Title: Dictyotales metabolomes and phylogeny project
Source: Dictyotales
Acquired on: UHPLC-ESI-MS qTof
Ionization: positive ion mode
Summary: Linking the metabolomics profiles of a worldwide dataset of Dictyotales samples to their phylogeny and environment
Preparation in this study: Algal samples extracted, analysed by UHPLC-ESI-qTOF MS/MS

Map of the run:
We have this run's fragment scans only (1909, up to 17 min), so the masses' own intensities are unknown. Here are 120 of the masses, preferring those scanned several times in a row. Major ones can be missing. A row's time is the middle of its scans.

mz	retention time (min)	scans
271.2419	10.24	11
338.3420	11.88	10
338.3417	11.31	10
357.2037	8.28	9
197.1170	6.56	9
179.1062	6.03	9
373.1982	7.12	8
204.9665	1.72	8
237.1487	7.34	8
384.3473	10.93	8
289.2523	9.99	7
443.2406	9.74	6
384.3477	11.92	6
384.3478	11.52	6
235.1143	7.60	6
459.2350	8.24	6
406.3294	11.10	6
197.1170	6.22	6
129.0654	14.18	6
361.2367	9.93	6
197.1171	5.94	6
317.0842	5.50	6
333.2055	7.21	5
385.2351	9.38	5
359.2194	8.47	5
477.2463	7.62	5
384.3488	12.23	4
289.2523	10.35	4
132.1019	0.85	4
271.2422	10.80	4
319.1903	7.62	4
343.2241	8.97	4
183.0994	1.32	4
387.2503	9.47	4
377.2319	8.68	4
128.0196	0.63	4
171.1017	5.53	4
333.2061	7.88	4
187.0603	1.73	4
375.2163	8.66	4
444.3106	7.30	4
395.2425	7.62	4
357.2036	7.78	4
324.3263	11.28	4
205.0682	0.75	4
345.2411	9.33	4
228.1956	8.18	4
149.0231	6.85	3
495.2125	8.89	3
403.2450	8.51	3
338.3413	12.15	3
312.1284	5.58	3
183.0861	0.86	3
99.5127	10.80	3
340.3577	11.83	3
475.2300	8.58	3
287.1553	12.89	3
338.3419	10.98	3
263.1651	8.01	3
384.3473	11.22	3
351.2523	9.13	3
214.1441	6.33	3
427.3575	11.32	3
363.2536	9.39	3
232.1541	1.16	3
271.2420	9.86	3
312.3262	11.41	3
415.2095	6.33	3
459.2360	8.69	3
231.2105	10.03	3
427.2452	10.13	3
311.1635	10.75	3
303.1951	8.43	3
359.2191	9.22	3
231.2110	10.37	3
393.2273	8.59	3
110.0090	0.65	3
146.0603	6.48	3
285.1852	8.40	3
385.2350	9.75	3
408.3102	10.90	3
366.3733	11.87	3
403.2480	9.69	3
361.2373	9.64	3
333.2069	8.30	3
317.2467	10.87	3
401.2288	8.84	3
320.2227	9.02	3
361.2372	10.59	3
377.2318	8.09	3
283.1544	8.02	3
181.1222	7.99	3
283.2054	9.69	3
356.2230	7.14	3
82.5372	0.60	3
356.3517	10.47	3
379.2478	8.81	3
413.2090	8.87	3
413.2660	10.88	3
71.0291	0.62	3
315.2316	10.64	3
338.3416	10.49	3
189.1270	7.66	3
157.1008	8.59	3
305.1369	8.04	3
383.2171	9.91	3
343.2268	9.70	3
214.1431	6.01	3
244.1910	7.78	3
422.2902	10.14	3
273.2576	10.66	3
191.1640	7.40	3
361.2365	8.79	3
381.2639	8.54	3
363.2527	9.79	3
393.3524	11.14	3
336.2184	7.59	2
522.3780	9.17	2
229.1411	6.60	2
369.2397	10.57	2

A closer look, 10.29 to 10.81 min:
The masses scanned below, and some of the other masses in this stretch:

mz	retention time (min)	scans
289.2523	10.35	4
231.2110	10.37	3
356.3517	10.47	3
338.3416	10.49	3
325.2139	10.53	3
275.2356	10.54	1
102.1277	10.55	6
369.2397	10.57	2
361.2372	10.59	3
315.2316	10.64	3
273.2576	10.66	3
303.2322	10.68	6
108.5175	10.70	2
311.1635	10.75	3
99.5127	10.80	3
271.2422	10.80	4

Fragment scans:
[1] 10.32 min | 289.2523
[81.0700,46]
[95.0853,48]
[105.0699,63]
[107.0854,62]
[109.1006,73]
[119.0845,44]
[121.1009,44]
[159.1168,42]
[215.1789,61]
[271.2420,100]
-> Ion formula C20H33O+; adduct and structure open.
Annotated peaks:
81.0700 = C6H9+
95.0853 = C7H11+
105.0699 = C8H9+
107.0854 = C8H11+
109.1006 = C8H13+
119.0845 = C9H11+
121.1009 = C9H13+
159.1168 = C12H15+
215.1789 = C16H23+ (C4H10O lost)
271.2420 = C20H31+ (H2O lost)

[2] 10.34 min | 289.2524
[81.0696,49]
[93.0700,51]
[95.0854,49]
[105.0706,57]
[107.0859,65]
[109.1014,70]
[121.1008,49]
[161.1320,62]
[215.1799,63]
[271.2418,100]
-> Ion formula C20H33O+; adduct and structure open.
Annotated peaks:
81.0696 = C6H9+
93.0700 = C7H9+
95.0854 = C7H11+
105.0706 = C8H9+
107.0859 = C8H11+
109.1014 = C8H13+
121.1008 = C9H13+
161.1320 = C12H17+
215.1799 = C16H23+ (C4H10O lost)
271.2418 = C20H31+ (H2O lost)

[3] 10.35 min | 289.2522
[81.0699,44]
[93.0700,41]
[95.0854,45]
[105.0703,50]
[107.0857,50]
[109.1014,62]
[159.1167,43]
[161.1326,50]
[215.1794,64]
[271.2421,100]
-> Ion formula C20H33O+; adduct and structure open. Likely class: Prenol lipids.
Annotated peaks:
81.0699 = C6H9+
93.0700 = C7H9+
95.0854 = C7H11+
105.0703 = C8H9+
107.0857 = C8H11+
109.1014 = C8H13+
159.1167 = C12H15+
161.1326 = C12H17+
215.1794 = C16H23+ (C4H10O lost)
271.2421 = C20H31+ (H2O lost)

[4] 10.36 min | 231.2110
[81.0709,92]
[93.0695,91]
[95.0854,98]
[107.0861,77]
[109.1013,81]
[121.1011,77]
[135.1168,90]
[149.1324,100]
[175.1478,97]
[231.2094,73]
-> Ion formula C17H27+; adduct and structure open.
Annotated peaks:
81.0709 = C6H9+
93.0695 = C7H9+
95.0854 = C7H11+
107.0861 = C8H11+
109.1013 = C8H13+
121.1011 = C9H13+
135.1168 = C10H15+ (C7H12 lost)
149.1324 = C11H17+ (C6H10 lost)
175.1478 = C13H19+ (C4H8 lost)
231.2094 = precursor

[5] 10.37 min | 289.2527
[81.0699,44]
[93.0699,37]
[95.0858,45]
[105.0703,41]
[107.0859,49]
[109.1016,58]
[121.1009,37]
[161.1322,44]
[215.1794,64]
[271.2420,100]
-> Ion formula C20H33O+; adduct and structure open. Likely class: Prenol lipids.
Annotated peaks:
81.0699 = C6H9+
93.0699 = C7H9+
95.0858 = C7H11+
105.0703 = C8H9+
107.0859 = C8H11+
109.1016 = C8H13+
121.1009 = C9H13+
161.1322 = C12H17+
215.1794 = C16H23+ (C4H10O lost)
271.2420 = C20H31+ (H2O lost)

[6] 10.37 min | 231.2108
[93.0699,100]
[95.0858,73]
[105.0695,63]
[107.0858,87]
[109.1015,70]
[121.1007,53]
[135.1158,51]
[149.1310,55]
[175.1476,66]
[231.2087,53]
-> Precursor loses C4H8 to 175.1476. Candidate ion formulas, none certain: C17H27+, score 0.78. Under C17H27+: fragments: 175.1476 C13H19+, 121.1007 C9H13+, 109.1015 C8H13+, 107.0858 C8H11+, 105.0695 C8H9+, 95.0858 C7H11+, 93.0699 C7H9+. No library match.

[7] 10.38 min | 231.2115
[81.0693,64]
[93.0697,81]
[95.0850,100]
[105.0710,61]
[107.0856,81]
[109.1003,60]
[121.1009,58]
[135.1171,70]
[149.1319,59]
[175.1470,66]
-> Ion formula C17H27+; adduct and structure open.
Annotated peaks:
81.0693 = C6H9+
93.0697 = C7H9+
95.0850 = C7H11+
107.0856 = C8H11+
109.1003 = C8H13+
121.1009 = C9H13+
135.1171 = C10H15+ (C7H12 lost)
149.1319 = C11H17+ (C6H10 lost)
Possible structures for C17H28O [M+H-H2O]+ (probability):
OC1(C2CCC3CCCCC3C2)C2CCCCC21 0.11
8-(cyclohepten-1-yl)spiro[4.5]decan-8-ol, OC1(C2=CCCCCC2)CCC2(CCCC2)CC1 0.05
di(cycloocten-1-yl)methanol, OC(C1=CCCCCCC1)C1=CCCCCCC1 0.04
something else 0.80

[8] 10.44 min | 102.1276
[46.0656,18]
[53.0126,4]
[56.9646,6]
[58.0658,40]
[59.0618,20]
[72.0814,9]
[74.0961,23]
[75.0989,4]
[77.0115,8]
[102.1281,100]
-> [M+H]+ of C6H15N, probably Triethylamine, CCN(CC)CC. Likely class: Organonitrogen compounds.
Annotated peaks:
46.0656 = C2H8N+ (C4H8 lost)
58.0658 = C3H8N+ (C3H8 lost)
72.0814 = C4H10N+ (C2H6 lost)
74.0961 = C4H12N+ (C2H4 lost)
102.1281 = precursor
Possible structures for C6H15N [M+H]+ (probability):
Triethylamine, CCN(CC)CC 0.81
something else 0.19

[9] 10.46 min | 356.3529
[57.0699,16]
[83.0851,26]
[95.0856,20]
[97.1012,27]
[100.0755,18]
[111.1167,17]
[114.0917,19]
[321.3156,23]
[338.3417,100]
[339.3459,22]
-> Ion formula C22H46NO2+; adduct and structure open. Likely class: Fatty Acyls.
Annotated peaks:
57.0699 = C4H9+
83.0851 = C6H11+
95.0856 = C7H11+
97.1012 = C7H13+
100.0755 = C5H10NO+
111.1167 = C8H15+
114.0917 = C6H12NO+
321.3156 = C22H41O+ (H2O + NH3 lost)
338.3417 = C22H44NO+ (H2O lost)

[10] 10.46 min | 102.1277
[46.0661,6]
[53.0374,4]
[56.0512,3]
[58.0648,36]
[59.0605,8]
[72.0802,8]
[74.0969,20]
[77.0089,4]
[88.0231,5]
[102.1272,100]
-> Tentatively Triethylamine, CCN(CC)CC (C6H15N, [M+H]+). Likely class: Organonitrogen compounds. A better scan would help confirm this.
Annotated peaks:
46.0661 = C2H8N+ (C4H8 lost)
58.0648 = C3H8N+ (C3H8 lost)
72.0802 = C4H10N+ (C2H6 lost)
74.0969 = C4H12N+ (C2H4 lost)
102.1272 = precursor
Possible structures for C6H15N [M+H]+ (probability):
Triethylamine, CCN(CC)CC 0.61
something else 0.39

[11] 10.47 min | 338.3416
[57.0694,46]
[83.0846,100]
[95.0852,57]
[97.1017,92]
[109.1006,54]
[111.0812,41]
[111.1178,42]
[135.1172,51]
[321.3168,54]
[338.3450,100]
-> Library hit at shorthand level: FA 22:1 amide | C22H43NO | [M+H]+. Belongs to fatty acid amide.
Annotated peaks:
57.0694 = C4H9+
83.0846 = C6H11+
95.0852 = C7H11+
97.1017 = C7H13+
109.1006 = C8H13+
111.0812 = C7H11O+
111.1178 = C8H15+
135.1172 = C10H15+
321.3168 = C22H41O+ (NH3 lost)
338.3450 = precursor

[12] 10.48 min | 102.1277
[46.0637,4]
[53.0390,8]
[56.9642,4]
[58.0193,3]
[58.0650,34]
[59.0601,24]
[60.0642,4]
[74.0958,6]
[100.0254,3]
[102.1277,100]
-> Ion formula C6H16N+; adduct and structure open. A better scan would help confirm this.

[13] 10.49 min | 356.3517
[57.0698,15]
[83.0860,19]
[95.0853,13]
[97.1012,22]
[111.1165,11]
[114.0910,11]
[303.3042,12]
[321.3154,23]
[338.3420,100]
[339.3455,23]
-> Ion C22H46NO2+, likely [M+H]+ of C22H45NO2; structure open. Likely class: Fatty Acyls.
Annotated peaks:
57.0698 = C4H9+
83.0860 = C6H11+
95.0853 = C7H11+
97.1012 = C7H13+
111.1165 = C8H15+
114.0910 = C6H12NO+
303.3042 = C22H39+ (2 H2O + NH3 lost)
321.3154 = C22H41O+ (H2O + NH3 lost)
338.3420 = C22H44NO+ (H2O lost)

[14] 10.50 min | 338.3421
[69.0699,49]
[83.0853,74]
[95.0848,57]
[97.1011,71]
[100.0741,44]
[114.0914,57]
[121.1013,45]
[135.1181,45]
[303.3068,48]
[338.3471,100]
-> Comes out with scan 13, and together they fit one molecule, C22H45NO2, as [M+H]+ there and [M+H-H2O]+ here. Without that clue: FA 22:1 amide, C22H43NO, [M+H]+ (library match). Double-bond position and branching are not determined. Compound class: fatty acid amide.
Annotated peaks:
69.0699 = C5H9+
83.0853 = C6H11+
95.0848 = C7H11+
97.1011 = C7H13+
114.0914 = C6H12NO+
121.1013 = C9H13+

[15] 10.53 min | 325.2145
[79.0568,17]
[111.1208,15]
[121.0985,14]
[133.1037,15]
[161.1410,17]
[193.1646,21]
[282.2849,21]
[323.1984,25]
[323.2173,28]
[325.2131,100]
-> No formula scored well. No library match.

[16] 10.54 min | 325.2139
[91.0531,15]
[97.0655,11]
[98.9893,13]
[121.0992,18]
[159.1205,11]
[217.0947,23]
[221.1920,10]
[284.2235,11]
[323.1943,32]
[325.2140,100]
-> By mass alone: 97.0655 C6H9O+. No formula scored well. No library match.

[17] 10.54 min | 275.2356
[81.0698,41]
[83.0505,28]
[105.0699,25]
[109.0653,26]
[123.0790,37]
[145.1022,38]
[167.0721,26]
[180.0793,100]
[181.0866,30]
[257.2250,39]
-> Ion formula C19H31O+; adduct and structure open. Much of the strong signal is not assigned to this ion.

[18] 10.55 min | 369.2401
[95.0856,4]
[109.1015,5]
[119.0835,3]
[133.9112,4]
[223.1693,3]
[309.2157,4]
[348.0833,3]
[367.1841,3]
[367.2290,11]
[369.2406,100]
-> Ion formula probably C22H34NaO3+. A better scan would help confirm this.

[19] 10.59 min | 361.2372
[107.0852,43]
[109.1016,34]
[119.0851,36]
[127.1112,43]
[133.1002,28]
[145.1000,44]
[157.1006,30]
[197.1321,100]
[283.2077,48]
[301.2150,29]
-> Ion formula C22H33O4+; adduct and structure open.
Annotated peaks:
107.0852 = C8H11+
109.1016 = C8H13+
119.0851 = C9H11+
127.1112 = C8H15O+
133.1002 = C10H13+
157.1006 = C12H13+
197.1321 = C15H17+
301.2150 = C20H29O2+ (C2H4O2 lost)

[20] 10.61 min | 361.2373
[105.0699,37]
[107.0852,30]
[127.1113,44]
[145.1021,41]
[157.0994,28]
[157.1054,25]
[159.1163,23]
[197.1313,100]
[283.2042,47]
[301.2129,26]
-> Ion formula C22H33O4+; adduct and structure open.
Annotated peaks:
105.0699 = C8H9+
107.0852 = C8H11+
127.1113 = C8H15O+
145.1021 = C11H13+
159.1163 = C12H15+
283.2042 = C20H27O+ (C2H6O3 lost)

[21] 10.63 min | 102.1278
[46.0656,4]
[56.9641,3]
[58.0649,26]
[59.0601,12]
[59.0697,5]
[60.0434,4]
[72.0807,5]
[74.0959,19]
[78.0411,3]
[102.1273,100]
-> Tentatively Triethylamine, CCN(CC)CC (C6H15N, [M+H]+). Likely class: Organonitrogen compounds. A better scan would help confirm this.
Annotated peaks:
46.0656 = C2H8N+ (C4H8 lost)
58.0649 = C3H8N+ (C3H8 lost)
72.0807 = C4H10N+ (C2H6 lost)
74.0959 = C4H12N+ (C2H4 lost)
102.1273 = precursor
Possible structures for C6H15N [M+H]+ (probability):
Triethylamine, CCN(CC)CC 0.61
something else 0.39

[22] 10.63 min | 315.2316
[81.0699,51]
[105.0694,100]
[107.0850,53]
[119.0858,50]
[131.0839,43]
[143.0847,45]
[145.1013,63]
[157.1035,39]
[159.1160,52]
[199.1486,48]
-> Ion formula C21H31O2+; adduct and structure open.
Annotated peaks:
81.0699 = C6H9+
105.0694 = C8H9+
107.0850 = C8H11+
119.0858 = C9H11+
143.0847 = C11H11+
145.1013 = C11H13+
159.1160 = C12H15+
199.1486 = C15H19+

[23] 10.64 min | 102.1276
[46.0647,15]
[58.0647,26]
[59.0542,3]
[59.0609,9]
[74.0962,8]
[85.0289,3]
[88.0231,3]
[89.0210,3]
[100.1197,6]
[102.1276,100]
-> Tentatively Triethylamine, CCN(CC)CC (C6H15N, [M+H]+). Likely class: Organonitrogen compounds.
Annotated peaks:
46.0647 = C2H8N+ (C4H8 lost)
58.0647 = C3H8N+ (C3H8 lost)
74.0962 = C4H12N+ (C2H4 lost)
102.1276 = precursor
Possible structures for C6H15N [M+H]+ (probability):
Triethylamine, CCN(CC)CC 0.63
something else 0.37

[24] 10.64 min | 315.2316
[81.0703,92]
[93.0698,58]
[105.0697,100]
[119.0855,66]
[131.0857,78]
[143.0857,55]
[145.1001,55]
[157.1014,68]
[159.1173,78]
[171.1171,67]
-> Ion formula C21H31O2+; adduct and structure open.
Annotated peaks:
81.0703 = C6H9+
93.0698 = C7H9+
105.0697 = C8H9+
119.0855 = C9H11+
131.0857 = C10H11+
143.0857 = C11H11+
157.1014 = C12H13+
159.1173 = C12H15+
171.1171 = C13H15+

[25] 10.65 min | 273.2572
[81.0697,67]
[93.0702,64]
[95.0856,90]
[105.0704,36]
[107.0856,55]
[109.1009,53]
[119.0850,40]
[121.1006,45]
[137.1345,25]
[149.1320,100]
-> Ion formula C20H33+; adduct and structure open.
Annotated peaks:
81.0697 = C6H9+
93.0702 = C7H9+
95.0856 = C7H11+
105.0704 = C8H9+
107.0856 = C8H11+
109.1009 = C8H13+
119.0850 = C9H11+
121.1006 = C9H13+
149.1320 = C11H17+

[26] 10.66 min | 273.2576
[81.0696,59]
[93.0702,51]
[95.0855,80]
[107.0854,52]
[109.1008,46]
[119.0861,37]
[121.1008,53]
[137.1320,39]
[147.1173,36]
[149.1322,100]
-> Ion formula C20H33+; adduct and structure open.
Annotated peaks:
81.0696 = C6H9+
93.0702 = C7H9+
95.0855 = C7H11+
107.0854 = C8H11+
109.1008 = C8H13+
119.0861 = C9H11+
121.1008 = C9H13+
137.1320 = C10H17+
147.1173 = C11H15+
149.1322 = C11H17+

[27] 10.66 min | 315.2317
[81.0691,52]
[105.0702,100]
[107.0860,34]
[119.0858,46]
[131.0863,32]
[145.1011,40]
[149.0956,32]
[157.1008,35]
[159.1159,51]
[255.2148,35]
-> Ion formula C21H31O2+; adduct and structure open.
Annotated peaks:
81.0691 = C6H9+
105.0702 = C8H9+
107.0860 = C8H11+
119.0858 = C9H11+
131.0863 = C10H11+
145.1011 = C11H13+
149.0956 = C10H13O+
157.1008 = C12H13+
159.1159 = C12H15+

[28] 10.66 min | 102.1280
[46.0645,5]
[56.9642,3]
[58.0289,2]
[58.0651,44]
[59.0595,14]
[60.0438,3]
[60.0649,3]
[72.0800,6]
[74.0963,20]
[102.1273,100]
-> [M+H]+ of C6H15N, probably Triethylamine, CCN(CC)CC. Likely class: Organonitrogen compounds.
Annotated peaks:
46.0645 = C2H8N+ (C4H8 lost)
58.0651 = C3H8N+ (C3H8 lost)
72.0800 = C4H10N+ (C2H6 lost)
74.0963 = C4H12N+ (C2H4 lost)
102.1273 = precursor
Possible structures for C6H15N [M+H]+ (probability):
Triethylamine, CCN(CC)CC 0.82
something else 0.18

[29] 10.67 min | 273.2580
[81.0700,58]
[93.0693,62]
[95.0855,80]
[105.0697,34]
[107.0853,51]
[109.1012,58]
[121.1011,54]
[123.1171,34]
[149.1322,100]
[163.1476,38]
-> Ion formula C20H33+; adduct and structure open.
Annotated peaks:
81.0700 = C6H9+
93.0693 = C7H9+
95.0855 = C7H11+
105.0697 = C8H9+
107.0853 = C8H11+
109.1012 = C8H13+
121.1011 = C9H13+
123.1171 = C9H15+
149.1322 = C11H17+
163.1476 = C12H19+

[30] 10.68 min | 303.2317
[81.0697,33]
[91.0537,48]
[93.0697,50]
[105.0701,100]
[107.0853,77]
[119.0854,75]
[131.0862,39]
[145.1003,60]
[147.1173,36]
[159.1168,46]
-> Ion formula C20H31O2+; adduct and structure open.
Annotated peaks:
81.0697 = C6H9+
91.0537 = C7H7+
93.0697 = C7H9+
105.0701 = C8H9+
107.0853 = C8H11+
119.0854 = C9H11+
131.0862 = C10H11+
145.1003 = C11H13+
147.1173 = C11H15+
159.1168 = C12H15+

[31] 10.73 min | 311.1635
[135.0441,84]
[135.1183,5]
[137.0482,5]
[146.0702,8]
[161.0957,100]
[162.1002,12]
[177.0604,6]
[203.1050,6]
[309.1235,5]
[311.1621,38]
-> Avobenzone, COc1ccc(C(=O)CC(=O)c2ccc(C(C)(C)C)cc2)cc1; C20H22O3, [M+H]+. No standard was run. Likely class: Linear 1,3-diarylpropanoids.
Annotated peaks:
135.0441 = C8H7O2+ methylenedioxybenzyl or methoxybenzoyl
161.0957 = C11H13O+
311.1621 = precursor
Possible structures for C20H22O3 [M+H]+ (probability):
Avobenzone, COc1ccc(C(=O)CC(=O)c2ccc(C(C)(C)C)cc2)cc1 0.93
something else 0.07

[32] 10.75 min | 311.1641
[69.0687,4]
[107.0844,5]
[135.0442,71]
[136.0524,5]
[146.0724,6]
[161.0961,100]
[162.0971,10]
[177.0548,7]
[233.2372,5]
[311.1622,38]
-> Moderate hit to Avobenzone, COc1ccc(C(=O)CC(=O)c2ccc(C(C)(C)C)cc2)cc1; C20H22O3 as [M+H]+. The formula is firmer than the structure. (Linear 1,3-diarylpropanoids).
Annotated peaks:
135.0442 = C8H7O2+
161.0961 = C11H13O+
177.0548 = C10H9O3+
311.1622 = precursor

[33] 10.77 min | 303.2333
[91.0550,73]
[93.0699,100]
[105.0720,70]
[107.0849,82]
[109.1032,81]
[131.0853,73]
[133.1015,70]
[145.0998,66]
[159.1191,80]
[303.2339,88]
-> Ion formula probably C20H31O2+. A better scan would help confirm this.

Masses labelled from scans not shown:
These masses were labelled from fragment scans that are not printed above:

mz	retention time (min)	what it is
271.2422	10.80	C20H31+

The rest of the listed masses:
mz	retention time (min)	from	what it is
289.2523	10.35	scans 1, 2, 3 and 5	C20H33O+
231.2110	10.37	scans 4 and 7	C17H27+
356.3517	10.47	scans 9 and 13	probably C22H45NO2 [M+H]+
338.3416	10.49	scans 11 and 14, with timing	putatively FA 22:1 amide, C22H43NO [M+H]+, usually a lab contaminant, though it may just be [M+H-H2O]+ of the molecule that gives 356.3517 (C22H45NO2)
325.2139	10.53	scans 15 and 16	unknown
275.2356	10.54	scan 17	probably C19H31O+ (the spectrum may be mixed)
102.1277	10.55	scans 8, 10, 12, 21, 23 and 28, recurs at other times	likely Triethylamine, C6H15N [M+H]+, usually a lab contaminant (perhaps background, or a peak's tail)
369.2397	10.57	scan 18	tentatively C22H34NaO3+
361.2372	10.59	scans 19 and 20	C22H33O4+
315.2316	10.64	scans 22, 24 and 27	C21H31O2+
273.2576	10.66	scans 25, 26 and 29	C20H33+
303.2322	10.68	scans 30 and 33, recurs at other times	C20H31O2+ (perhaps background, or a peak's tail)
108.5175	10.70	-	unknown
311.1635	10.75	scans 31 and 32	Avobenzone, C20H22O3 [M+H]+
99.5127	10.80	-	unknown